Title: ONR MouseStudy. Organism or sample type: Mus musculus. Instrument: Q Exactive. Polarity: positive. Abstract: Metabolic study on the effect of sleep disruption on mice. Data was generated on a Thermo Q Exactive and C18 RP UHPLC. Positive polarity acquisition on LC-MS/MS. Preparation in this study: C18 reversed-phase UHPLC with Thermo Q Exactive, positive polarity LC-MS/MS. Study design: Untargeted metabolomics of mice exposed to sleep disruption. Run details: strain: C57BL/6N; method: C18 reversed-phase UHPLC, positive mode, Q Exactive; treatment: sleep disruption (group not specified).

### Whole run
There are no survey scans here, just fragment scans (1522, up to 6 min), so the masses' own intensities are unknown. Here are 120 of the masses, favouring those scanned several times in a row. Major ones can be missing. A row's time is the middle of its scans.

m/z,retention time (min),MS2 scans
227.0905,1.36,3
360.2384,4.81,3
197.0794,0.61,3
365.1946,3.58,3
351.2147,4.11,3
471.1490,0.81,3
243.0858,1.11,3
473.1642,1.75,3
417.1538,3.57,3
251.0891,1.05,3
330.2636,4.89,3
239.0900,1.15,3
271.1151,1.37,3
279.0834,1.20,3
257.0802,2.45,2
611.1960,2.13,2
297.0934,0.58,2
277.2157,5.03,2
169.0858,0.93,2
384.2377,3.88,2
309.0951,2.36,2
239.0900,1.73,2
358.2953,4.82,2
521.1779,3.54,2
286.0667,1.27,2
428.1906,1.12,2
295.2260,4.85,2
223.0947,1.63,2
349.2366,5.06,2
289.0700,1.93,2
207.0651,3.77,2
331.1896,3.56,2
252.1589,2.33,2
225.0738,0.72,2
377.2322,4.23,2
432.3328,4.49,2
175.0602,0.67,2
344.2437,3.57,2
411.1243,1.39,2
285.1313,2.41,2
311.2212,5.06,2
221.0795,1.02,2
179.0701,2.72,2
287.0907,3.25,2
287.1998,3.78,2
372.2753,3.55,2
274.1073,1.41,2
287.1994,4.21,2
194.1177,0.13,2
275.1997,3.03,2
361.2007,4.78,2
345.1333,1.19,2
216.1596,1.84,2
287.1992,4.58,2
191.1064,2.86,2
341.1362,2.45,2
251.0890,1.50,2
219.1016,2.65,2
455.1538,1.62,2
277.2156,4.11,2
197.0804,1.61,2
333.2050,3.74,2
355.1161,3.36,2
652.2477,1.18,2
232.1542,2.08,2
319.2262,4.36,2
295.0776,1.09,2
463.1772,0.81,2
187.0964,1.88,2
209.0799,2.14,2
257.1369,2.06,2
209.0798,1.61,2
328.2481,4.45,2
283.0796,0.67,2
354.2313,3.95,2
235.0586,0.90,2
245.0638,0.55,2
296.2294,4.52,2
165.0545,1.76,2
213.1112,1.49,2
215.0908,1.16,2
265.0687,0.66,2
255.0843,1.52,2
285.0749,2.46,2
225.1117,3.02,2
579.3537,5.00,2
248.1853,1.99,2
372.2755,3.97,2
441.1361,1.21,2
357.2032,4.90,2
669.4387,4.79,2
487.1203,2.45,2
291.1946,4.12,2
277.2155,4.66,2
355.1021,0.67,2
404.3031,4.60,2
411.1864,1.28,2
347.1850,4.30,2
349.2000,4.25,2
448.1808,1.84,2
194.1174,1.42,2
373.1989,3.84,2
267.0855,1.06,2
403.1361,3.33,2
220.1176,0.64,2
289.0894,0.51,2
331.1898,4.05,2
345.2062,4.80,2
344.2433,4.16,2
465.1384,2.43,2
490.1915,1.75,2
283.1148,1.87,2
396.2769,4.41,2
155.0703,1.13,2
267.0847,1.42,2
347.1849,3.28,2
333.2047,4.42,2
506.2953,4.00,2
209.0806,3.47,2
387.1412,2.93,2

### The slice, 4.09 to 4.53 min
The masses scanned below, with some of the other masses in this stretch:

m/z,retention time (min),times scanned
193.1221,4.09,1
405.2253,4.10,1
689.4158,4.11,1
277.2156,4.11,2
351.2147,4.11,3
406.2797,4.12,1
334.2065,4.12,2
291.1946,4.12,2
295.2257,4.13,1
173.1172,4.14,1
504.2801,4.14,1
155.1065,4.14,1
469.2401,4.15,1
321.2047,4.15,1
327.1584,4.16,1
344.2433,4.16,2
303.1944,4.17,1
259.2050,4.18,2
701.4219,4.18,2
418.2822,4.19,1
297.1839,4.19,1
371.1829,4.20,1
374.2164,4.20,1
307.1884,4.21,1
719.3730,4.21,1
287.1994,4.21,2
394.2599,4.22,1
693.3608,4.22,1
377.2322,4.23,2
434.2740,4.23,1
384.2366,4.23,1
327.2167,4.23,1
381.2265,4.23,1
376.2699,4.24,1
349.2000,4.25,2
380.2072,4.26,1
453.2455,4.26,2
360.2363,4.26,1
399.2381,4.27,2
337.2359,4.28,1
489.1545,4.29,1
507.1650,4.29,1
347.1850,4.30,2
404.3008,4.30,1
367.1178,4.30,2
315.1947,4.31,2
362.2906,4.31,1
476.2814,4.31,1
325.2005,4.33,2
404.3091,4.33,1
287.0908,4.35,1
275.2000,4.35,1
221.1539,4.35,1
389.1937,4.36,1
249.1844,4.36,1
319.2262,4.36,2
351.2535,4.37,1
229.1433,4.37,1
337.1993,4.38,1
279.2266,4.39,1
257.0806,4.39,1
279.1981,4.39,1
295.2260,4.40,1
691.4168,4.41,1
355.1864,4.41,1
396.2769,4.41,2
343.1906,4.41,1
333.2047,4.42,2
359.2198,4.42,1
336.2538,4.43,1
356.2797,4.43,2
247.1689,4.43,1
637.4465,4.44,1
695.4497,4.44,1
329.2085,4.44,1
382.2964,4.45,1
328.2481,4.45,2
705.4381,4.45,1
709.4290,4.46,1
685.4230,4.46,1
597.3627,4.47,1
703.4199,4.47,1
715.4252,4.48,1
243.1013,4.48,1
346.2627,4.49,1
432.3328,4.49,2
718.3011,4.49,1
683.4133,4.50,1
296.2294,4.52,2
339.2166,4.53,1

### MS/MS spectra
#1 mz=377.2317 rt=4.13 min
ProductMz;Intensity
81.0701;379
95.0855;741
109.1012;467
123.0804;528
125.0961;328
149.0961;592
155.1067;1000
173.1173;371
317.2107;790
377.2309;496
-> Tentative composition C22H33O5+.
Peak assignments:
377.2309 = C22H33O5+ (precursor)
317.2107 = C20H29O3+
173.1173 = C9H17O3+
155.1067 = C9H15O2+
149.0961 = C10H13O+
125.0961 = C8H13O+
123.0804 = C8H11O+
109.1012 = C8H13+
95.0855 = C7H11+
81.0701 = C6H9+

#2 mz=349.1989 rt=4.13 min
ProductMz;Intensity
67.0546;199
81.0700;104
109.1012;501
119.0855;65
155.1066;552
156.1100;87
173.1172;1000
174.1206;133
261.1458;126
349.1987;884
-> Ion C20H29O5+, likely [M+H]+ of C20H28O5; structure open. This scan alone may not settle the call.
Peak assignments:
349.1987 = C20H29O5+ (precursor)
173.1172 = C9H17O3+
155.1066 = C9H15O2+
119.0855 = C9H11+
109.1012 = C8H13+
81.0700 = C6H9+
67.0546 = C5H7+

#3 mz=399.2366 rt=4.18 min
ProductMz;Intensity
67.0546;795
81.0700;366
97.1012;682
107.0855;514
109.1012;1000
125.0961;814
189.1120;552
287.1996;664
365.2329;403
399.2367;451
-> Tentative composition C21H35O7+. This scan alone may not settle the call.
Peak assignments:
399.2367 = C21H35O7+ (precursor)
287.1996 = C19H27O2+
189.1120 = C9H17O4+
125.0961 = C8H13O+
109.1012 = C8H13+
107.0855 = C8H11+
97.1012 = C7H13+
81.0700 = C6H9+
67.0546 = C5H7+

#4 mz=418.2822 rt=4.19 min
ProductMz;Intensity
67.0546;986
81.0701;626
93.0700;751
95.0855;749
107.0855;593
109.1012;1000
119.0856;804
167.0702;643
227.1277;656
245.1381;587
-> By mass alone: 119.0856 C9H11+, 109.1012 C8H13+, 107.0855 C8H11+, 95.0855 C7H11+, 93.0700 C7H9+, 81.0701 C6H9+, 67.0546 C5H7+. Formula candidates: C20H41N3O4P+ 0.09. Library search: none.

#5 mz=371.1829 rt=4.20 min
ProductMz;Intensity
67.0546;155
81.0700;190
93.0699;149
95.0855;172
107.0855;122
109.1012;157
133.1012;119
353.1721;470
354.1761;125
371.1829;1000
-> Comes out with scan 2, and the two masses fit one molecule, C20H28O5, as [M+H]+ there and [M+Na]+ here. That would make the ion C20H28NaO5+.
Peak assignments:
371.1829 = C20H28NaO5+ (precursor)
353.1721 = C20H26NaO4+
133.1012 = C10H13+
109.1012 = C8H13+
107.0855 = C8H11+
95.0855 = C7H11+
93.0699 = C7H9+
81.0700 = C6H9+
67.0546 = C5H7+

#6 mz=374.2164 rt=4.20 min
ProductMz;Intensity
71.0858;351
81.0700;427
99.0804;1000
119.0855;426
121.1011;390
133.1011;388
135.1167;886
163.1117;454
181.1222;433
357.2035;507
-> By mass alone: 135.1167 C10H15+, 133.1011 C10H13+, 121.1011 C9H13+, 119.0855 C9H11+, 81.0700 C6H9+, 71.0858 C5H11+. Formula: undetermined. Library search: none.

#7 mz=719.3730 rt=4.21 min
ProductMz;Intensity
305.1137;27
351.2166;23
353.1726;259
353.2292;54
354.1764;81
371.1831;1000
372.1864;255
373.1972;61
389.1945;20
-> Elutes with scan 2, and together they fit one molecule, C20H28O5, as [M+H]+ there and [2M+Na]+ here. That would make the ion C40H56NaO10+.
Peak assignments:
353.2292 = C18H34NaO5+

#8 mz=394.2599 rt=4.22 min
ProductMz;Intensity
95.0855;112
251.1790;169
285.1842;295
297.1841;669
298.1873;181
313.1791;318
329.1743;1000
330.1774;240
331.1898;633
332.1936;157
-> Tentative composition C22H36NO5+. This scan alone may not settle the call.
Peak assignments:
331.1898 = C20H27O4+
313.1791 = C20H25O3+
297.1841 = C20H25O2+
285.1842 = C19H25O2+
251.1790 = C19H23+
95.0855 = C7H11+

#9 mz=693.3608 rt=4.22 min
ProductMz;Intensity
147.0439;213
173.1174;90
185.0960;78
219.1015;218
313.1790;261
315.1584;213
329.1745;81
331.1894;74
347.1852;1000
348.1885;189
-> Tentative composition C40H53O10+.
Peak assignments:
347.1852 = C20H27O5+
331.1894 = C20H27O4+
329.1745 = C20H25O4+
315.1584 = C19H23O4+
313.1790 = C20H25O3+
219.1015 = C13H15O3+
185.0960 = C13H13O+
173.1174 = C9H17O3+
147.0439 = C9H7O2+

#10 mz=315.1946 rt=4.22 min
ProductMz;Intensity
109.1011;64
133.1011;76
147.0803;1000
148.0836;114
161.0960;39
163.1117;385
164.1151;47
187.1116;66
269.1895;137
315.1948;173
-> Composition C20H27O3+; not identified further.
Peak assignments:
315.1948 = C20H27O3+ (precursor)
269.1895 = C19H25O+
187.1116 = C13H15O+
163.1117 = C11H15O+
147.0803 = C10H11O+
133.1011 = C10H13+
109.1011 = C8H13+

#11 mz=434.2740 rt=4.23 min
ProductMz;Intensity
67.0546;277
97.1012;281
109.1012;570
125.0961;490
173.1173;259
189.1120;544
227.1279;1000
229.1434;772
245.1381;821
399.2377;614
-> Ion C21H40NO8+, likely [M+NH4]+ of C21H36O8; structure open.
Peak assignments:
399.2377 = C21H35O7+
245.1381 = C12H21O5+
229.1434 = C12H21O4+
227.1279 = C12H19O4+
189.1120 = C9H17O4+
173.1173 = C9H17O3+
125.0961 = C8H13O+
109.1012 = C8H13+
97.1012 = C7H13+
67.0546 = C5H7+

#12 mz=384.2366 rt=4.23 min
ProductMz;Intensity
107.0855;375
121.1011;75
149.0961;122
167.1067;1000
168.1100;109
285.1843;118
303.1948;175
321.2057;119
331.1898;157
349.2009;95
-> Level 3: related to the [M+NH4]+ ion of 9-hydroxy-7-(2-hydroxypropan-2-yl)-1,4a-dimethyl-2,3,4,9,10,10a-hexahydrophenanthrene-1-carboxylic acid, CC(C)(O)c1ccc2c(c1)C(O)CC1C(C)(C(=O)O)CCCC21C, with +H2O2 (+34.0055 Da). So [M+NH4]+ of C20H30O6. Reads as two hydroxyls across a double bond. Treat the relationship as a lead only.
Peak assignments:
349.2009 = C20H29O5+
331.1898 = C20H27O4+
321.2057 = C19H29O4+
303.1948 = C19H27O3+
285.1843 = C19H25O2+
167.1067 = C10H15O2+
149.0961 = C10H13O+
121.1011 = C9H13+
107.0855 = C8H11+

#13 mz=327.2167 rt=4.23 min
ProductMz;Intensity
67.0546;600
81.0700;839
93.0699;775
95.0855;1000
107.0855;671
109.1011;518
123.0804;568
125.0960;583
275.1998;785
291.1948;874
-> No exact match. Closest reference: FA 18:2;O3 ([M+H-2H2O]+ 293.2111), shifted by +34.0055 (+H2O2). Ion formula C18H31O5+. Most simply two hydroxyls across a double bond, position undetermined. The formula is firmer than the structure.
Peak assignments:
291.1948 = C18H27O3+
125.0960 = C8H13O+
123.0804 = C8H11O+
109.1011 = C8H13+
107.0855 = C8H11+
95.0855 = C7H11+
93.0699 = C7H9+
81.0700 = C6H9+
67.0546 = C5H7+

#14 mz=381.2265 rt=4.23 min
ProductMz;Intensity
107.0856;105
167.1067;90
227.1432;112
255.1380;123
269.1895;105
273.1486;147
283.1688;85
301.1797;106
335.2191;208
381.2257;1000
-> Ion C21H33O6+, likely [M+H]+ of C21H32O6; structure open. This scan alone may not settle the call.
Peak assignments:
381.2257 = C21H33O6+ (precursor)
301.1797 = C19H25O3+
283.1688 = C19H23O2+
269.1895 = C19H25O+
167.1067 = C10H15O2+
107.0856 = C8H11+

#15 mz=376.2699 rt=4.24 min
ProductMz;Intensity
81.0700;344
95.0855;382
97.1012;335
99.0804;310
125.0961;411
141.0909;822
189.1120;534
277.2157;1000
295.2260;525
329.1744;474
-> Ion C19H38NO6+, likely [M+NH4]+ of C19H34O6; structure open.
Peak assignments:
295.2260 = C18H31O3+
277.2157 = C18H29O2+
189.1120 = C9H17O4+
141.0909 = C8H13O2+
125.0961 = C8H13O+
99.0804 = C6H11O+
97.1012 = C7H13+
95.0855 = C7H11+
81.0700 = C6H9+

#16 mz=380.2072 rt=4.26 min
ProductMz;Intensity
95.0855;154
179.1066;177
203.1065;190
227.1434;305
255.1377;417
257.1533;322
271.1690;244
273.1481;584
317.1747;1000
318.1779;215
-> Ion C20H30NO6+, likely [M+NH4]+ of C20H26O6; structure open.
Peak assignments:
317.1747 = C19H25O4+
273.1481 = C17H21O3+
271.1690 = C18H23O2+
257.1533 = C17H21O2+
255.1377 = C17H19O2+
227.1434 = C16H19O+
203.1065 = C13H15O2+
179.1066 = C11H15O2+
95.0855 = C7H11+

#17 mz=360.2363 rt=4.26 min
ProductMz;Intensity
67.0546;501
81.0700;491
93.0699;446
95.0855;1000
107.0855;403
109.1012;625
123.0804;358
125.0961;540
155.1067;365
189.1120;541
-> Tentative composition C18H34NO6+.
Peak assignments:
189.1120 = C9H17O4+
155.1067 = C9H15O2+
125.0961 = C8H13O+
123.0804 = C8H11O+
109.1012 = C8H13+
107.0855 = C8H11+
95.0855 = C7H11+
93.0699 = C7H9+
81.0700 = C6H9+
67.0546 = C5H7+

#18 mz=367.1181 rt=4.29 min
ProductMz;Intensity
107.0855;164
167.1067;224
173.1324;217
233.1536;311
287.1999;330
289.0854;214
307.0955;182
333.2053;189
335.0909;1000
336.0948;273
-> Ion C21H19O6+, likely [M+H]+ of C21H18O6; structure open.

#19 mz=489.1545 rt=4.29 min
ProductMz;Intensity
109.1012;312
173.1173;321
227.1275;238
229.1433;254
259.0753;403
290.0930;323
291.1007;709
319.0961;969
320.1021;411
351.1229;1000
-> Ion C28H25O8+, likely [M+H]+ of C28H24O8; structure open. This scan alone may not settle the call.
Peak assignments:
351.1229 = C21H19O5+
319.0961 = C20H15O4+
291.1007 = C19H15O3+
290.0930 = C19H14O3+•
259.0753 = C18H11O2+
109.1012 = C8H13+

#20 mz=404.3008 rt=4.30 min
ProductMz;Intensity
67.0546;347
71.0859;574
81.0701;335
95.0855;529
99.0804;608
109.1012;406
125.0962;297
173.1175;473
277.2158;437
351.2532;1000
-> Ion C21H42NO6+, likely [M+NH4]+ of C21H38O6; structure open.
Peak assignments:
351.2532 = C21H35O4+
277.2158 = C18H29O2+
173.1175 = C9H17O3+
125.0962 = C8H13O+
109.1012 = C8H13+
99.0804 = C6H11O+
95.0855 = C7H11+
81.0701 = C6H9+
71.0859 = C5H11+
67.0546 = C5H7+

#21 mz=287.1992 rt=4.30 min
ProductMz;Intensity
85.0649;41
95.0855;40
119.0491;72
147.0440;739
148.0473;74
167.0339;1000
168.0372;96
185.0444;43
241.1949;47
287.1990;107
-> Tentative composition C19H27O2+. This scan alone may not settle the call.

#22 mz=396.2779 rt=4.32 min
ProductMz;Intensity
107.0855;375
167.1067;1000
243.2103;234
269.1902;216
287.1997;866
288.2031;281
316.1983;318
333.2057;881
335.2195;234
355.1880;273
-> By mass alone: 107.0855 C8H11+. Formula: undetermined. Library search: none.

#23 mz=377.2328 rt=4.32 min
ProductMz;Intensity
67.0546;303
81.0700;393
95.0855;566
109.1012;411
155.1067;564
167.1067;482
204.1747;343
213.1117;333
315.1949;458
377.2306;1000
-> Tentative composition C22H33O5+.
Peak assignments:
377.2306 = C22H33O5+ (precursor)
315.1949 = C20H27O3+
213.1117 = C11H17O4+
167.1067 = C10H15O2+
155.1067 = C9H15O2+
109.1012 = C8H13+
95.0855 = C7H11+
81.0700 = C6H9+
67.0546 = C5H7+

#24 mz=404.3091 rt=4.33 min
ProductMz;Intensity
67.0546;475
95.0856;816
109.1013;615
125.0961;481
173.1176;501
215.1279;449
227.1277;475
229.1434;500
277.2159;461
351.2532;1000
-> By mass alone: 173.1176 C9H17O3+, 109.1013 C8H13+, 95.0856 C7H11+, 67.0546 C5H7+. Formula: undetermined. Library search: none.

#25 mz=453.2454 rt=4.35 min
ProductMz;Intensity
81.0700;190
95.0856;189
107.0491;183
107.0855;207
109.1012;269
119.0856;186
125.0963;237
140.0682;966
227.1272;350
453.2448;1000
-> By mass alone: 125.0963 C8H13O+, 119.0856 C9H11+, 109.1012 C8H13+, 107.0855 C8H11+, 95.0856 C7H11+, 81.0700 C6H9+. Formula: undetermined. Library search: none.

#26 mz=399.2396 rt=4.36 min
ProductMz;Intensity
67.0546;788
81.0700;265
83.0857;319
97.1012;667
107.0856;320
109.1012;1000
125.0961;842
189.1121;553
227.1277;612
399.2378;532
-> Elutes with scan 11, and together they fit one molecule, C21H36O8, as [M+NH4]+ there and [M+H-H2O]+ here. That would make the ion C21H35O7+.
Peak assignments:
399.2378 = C21H35O7+ (precursor)
227.1277 = C12H19O4+
189.1121 = C9H17O4+
125.0961 = C8H13O+
109.1012 = C8H13+
107.0856 = C8H11+
97.1012 = C7H13+
83.0857 = C6H11+
81.0700 = C6H9+
67.0546 = C5H7+

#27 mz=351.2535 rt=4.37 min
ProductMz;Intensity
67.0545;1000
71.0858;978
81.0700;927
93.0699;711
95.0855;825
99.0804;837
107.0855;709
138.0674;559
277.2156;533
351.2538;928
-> Comes out with scan 20, and together they fit one molecule, C21H38O6, as [M+NH4]+ there and [M+H-2H2O]+ here. So this ion is probably C21H35O4+.
Peak assignments:
351.2538 = C21H35O4+ (precursor)
277.2156 = C18H29O2+
138.0674 = C8H10O2+•
107.0855 = C8H11+
99.0804 = C6H11O+
95.0855 = C7H11+
93.0699 = C7H9+
81.0700 = C6H9+
71.0858 = C5H11+
67.0545 = C5H7+

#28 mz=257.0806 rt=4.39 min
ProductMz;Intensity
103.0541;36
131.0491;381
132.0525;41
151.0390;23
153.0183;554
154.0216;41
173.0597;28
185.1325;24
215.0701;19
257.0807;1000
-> Putatively Pinocembrin (C15H12O4, [M+H]+): O=C1CC(c2ccccc2)Oc2cc(O)cc(O)c21.
Peak assignments:
257.0807 = C15H13O4+ (precursor)
215.0701 = C13H11O3+
173.0597 = C11H9O2+
153.0183 = C7H5O4+
151.0390 = C8H7O3+
131.0491 = C9H7O+
103.0541 = C8H7+

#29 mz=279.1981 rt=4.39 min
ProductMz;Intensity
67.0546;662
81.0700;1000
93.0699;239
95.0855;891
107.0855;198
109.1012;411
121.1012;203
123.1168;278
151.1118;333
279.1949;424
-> Tentative composition C17H27O3+.
Peak assignments:
279.1949 = C17H27O3+ (precursor)
151.1118 = C10H15O+
123.1168 = C9H15+
121.1012 = C9H13+
109.1012 = C8H13+
107.0855 = C8H11+
95.0855 = C7H11+
93.0699 = C7H9+
81.0700 = C6H9+
67.0546 = C5H7+

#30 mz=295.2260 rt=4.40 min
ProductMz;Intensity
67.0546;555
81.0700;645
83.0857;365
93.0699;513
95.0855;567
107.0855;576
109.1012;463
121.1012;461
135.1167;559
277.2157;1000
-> Ion C18H31O3+, likely [M+H]+ of C18H30O3; structure open.
Peak assignments:
277.2157 = C18H29O2+
135.1167 = C10H15+
121.1012 = C9H13+
109.1012 = C8H13+
107.0855 = C8H11+
95.0855 = C7H11+
93.0699 = C7H9+
83.0857 = C6H11+
81.0700 = C6H9+
67.0546 = C5H7+

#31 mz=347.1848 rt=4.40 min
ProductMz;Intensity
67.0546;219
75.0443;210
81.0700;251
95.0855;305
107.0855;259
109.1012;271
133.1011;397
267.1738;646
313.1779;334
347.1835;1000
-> Tentative composition C18H28NaO5+. Another ion of the same compound would help confirm this.
Peak assignments:
347.1835 = C18H28NaO5+ (precursor)
133.1011 = C10H13+
109.1012 = C8H13+
107.0855 = C8H11+
95.0855 = C7H11+
81.0700 = C6H9+
75.0443 = C3H7O2+
67.0546 = C5H7+

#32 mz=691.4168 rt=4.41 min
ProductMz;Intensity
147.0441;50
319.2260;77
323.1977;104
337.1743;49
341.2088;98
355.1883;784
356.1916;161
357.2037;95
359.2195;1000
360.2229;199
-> Tentative composition C37H59N2O10+. Another ion of the same compound would help confirm this.
Peak assignments:
357.2037 = C17H29N2O6+
341.2088 = C17H29N2O5+
337.1743 = C17H25N2O5+
323.1977 = C17H27N2O4+
319.2260 = C20H31O3+
147.0441 = C9H7O2+

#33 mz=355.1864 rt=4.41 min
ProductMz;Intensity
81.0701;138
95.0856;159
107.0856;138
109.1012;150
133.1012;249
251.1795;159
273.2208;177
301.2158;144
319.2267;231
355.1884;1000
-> Tentative composition C20H28NaO4+. This scan alone may not settle the call.
Peak assignments:
355.1884 = C20H28NaO4+ (precursor)
251.1795 = C19H23+
133.1012 = C10H13+
109.1012 = C8H13+
107.0856 = C8H11+
95.0856 = C7H11+
81.0701 = C6H9+

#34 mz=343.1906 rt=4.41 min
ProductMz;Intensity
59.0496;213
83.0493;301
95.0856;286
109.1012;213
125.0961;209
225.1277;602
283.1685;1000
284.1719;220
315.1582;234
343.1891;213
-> Composition C21H27O4+; not identified further.
Peak assignments:
343.1891 = C21H27O4+ (precursor)
315.1582 = C19H23O4+
283.1685 = C19H23O2+
225.1277 = C16H17O+
125.0961 = C8H13O+
109.1012 = C8H13+
95.0856 = C7H11+
83.0493 = C5H7O+
59.0496 = C3H7O+

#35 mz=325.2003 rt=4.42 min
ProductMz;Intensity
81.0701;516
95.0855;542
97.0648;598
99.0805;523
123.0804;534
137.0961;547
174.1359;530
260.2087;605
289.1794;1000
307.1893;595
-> Ion C18H29O5+, likely [M+H]+ of C18H28O5; structure open.
Peak assignments:
307.1893 = C18H27O4+
289.1794 = C18H25O3+
137.0961 = C9H13O+
123.0804 = C8H11O+
99.0805 = C6H11O+
97.0648 = C6H9O+
95.0855 = C7H11+
81.0701 = C6H9+

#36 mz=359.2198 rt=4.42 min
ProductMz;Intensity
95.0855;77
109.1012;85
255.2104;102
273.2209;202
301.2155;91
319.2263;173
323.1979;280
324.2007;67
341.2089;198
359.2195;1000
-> Tentative composition C20H32NaO4+.
Peak assignments:
359.2195 = C20H32NaO4+ (precursor)
341.2089 = C20H30NaO3+
319.2263 = C20H31O3+
273.2209 = C19H29O+
255.2104 = C19H27+
109.1012 = C8H13+
95.0855 = C7H11+
Candidates for C20H32O4 [M+Na]+, with the chance of each:
Prostaglandin A1, CCCCCC(O)C=CC1C=CC(=O)C1CCCCCCC(=O)O 0.31
something else 0.69

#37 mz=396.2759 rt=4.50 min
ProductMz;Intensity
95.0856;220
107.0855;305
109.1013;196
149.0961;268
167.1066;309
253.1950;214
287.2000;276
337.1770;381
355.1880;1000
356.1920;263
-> Ion C22H38NO5+, likely [M+NH4]+ of C22H34O5; structure open. This scan alone may not settle the call.
Peak assignments:
287.2000 = C19H27O2+
253.1950 = C19H25+
167.1066 = C10H15O2+
149.0961 = C10H13O+
109.1013 = C8H13+
107.0855 = C8H11+
95.0856 = C7H11+
Candidates for C22H34O5 [M+NH4]+, with the chance of each:
CC(=O)OCC1=CC(=O)CC2C1(C)CCC(C)C2(C)CCC(C)CC(=O)O 0.05
Pleuromutilin, C=CC1(C)CC(OC(=O)CO)C2(C)C(C)CCC3(CCC(=O)C32)C(C)C1O 0.04
CC(=O)OCC1(O)CC23CCC4C(C)(C(=O)O)CCCC4(C)C2CCC1C3 0.03
something else 0.88

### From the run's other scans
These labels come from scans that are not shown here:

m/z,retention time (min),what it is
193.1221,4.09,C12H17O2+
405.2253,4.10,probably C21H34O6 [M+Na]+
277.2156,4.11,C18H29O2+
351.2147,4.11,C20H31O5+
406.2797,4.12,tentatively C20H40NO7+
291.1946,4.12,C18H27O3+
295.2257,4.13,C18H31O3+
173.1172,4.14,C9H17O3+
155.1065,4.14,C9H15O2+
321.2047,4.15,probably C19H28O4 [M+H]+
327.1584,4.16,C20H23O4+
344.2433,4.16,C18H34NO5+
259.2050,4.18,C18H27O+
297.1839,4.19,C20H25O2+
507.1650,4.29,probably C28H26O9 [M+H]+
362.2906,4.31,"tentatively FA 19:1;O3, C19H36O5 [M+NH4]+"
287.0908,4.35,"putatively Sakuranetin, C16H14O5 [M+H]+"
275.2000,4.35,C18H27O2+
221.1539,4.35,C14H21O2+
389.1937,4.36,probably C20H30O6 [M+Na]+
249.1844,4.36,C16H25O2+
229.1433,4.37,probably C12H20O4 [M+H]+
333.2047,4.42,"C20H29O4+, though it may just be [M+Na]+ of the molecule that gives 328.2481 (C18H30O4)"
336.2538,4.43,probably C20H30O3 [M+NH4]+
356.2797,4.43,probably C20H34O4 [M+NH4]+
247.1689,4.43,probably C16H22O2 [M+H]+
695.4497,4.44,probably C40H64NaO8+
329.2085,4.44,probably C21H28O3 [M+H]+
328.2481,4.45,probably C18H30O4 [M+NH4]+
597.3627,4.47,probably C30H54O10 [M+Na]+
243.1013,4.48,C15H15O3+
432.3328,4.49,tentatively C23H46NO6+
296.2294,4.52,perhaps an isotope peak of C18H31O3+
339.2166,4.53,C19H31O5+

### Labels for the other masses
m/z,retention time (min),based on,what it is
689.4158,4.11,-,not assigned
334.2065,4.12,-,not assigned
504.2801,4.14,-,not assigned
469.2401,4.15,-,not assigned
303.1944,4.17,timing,probably [M+H-H2O]+ of the molecule that gives 321.2047 (C19H28O4)
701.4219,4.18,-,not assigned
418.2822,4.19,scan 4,not assigned
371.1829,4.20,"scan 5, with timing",probably [M+Na]+ of the molecule that gives 349.2000 (C20H28O5)
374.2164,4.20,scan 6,not assigned
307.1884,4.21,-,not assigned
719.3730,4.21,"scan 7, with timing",probably [2M+Na]+ of the molecule that gives 349.2000 (C20H28O5)
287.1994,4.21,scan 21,tentatively C19H27O2+
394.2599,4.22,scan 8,tentatively C22H36NO5+
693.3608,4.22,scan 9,tentatively C40H53O10+
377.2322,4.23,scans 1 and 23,tentatively C22H33O5+
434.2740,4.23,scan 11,probably C21H36O8 [M+NH4]+
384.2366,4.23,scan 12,probably C20H30O6 [M+NH4]+
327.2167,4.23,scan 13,C18H31O5+
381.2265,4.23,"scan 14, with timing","probably C21H32O6 [M+H]+, though it may just be [M+Na]+ of the molecule that gives 376.2699 (C19H34O6)"
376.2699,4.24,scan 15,probably C19H34O6 [M+NH4]+
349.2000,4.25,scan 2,probably C20H28O5 [M+H]+
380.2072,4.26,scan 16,probably C20H26O6 [M+NH4]+
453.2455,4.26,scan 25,not assigned
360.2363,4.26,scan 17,tentatively C18H34NO6+
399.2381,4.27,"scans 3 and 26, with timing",probably [M+H-H2O]+ of the molecule that gives 434.2740 (C21H36O8)
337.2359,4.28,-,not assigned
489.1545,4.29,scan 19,probably C28H24O8 [M+H]+
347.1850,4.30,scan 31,tentatively C18H28NaO5+
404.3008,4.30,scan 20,probably C21H38O6 [M+NH4]+
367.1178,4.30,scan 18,probably C21H18O6 [M+H]+
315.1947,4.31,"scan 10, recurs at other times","C20H27O3+ (perhaps background, or a peak's tail)"
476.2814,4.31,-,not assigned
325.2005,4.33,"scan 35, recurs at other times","probably C18H28O5 [M+H]+ (perhaps background, or a peak's tail)"
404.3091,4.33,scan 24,not assigned
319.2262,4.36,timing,probably [M+H]+ of the molecule that gives 336.2538 (C20H30O3)
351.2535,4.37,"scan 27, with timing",probably [M+H-2H2O]+ of the molecule that gives 404.3008 (C21H38O6)
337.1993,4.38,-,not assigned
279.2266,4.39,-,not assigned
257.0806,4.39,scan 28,"putatively Pinocembrin, C15H12O4 [M+H]+"
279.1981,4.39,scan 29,tentatively C17H27O3+
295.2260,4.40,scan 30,probably C18H30O3 [M+H]+
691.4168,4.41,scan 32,tentatively C37H59N2O10+
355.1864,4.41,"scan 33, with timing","tentatively C20H28NaO4+, though it may just be [M+2Na-H]+ of the molecule that gives 328.2481 (C18H30O4)"
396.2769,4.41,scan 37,probably C22H34O5 [M+NH4]+
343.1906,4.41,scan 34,C21H27O4+
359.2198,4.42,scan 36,tentatively C20H32NaO4+
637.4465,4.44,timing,probably [2M+H]+ of the molecule that gives 336.2538 (C20H30O3)
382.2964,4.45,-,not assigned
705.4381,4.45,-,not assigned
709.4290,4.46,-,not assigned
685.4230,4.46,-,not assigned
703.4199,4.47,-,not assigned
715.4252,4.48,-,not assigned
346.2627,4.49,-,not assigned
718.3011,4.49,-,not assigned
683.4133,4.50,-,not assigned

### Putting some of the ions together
- At 4.15 min, 2 masses probably come from one molecule, C19H28O4: 321.2047 [M+H]+ and 303.1944 [M+H-H2O]+.
- At 4.23 min, 2 masses probably come from one molecule, C21H36O8: 434.2740 [M+NH4]+ and 399.2381 [M+H-H2O]+.
- At 4.25 min, 3 masses probably come from one molecule, C20H28O5: 349.2000 [M+H]+, 371.1829 [M+Na]+ and 719.3730 [2M+Na]+.
- At 4.30 min, 2 masses probably come from one molecule, C21H38O6: 404.3008 [M+NH4]+ and 351.2535 [M+H-2H2O]+.
- At 4.43 min, 3 masses probably come from one molecule, C20H30O3: 336.2538 [M+NH4]+, 319.2262 [M+H]+ and 637.4465 [2M+H]+.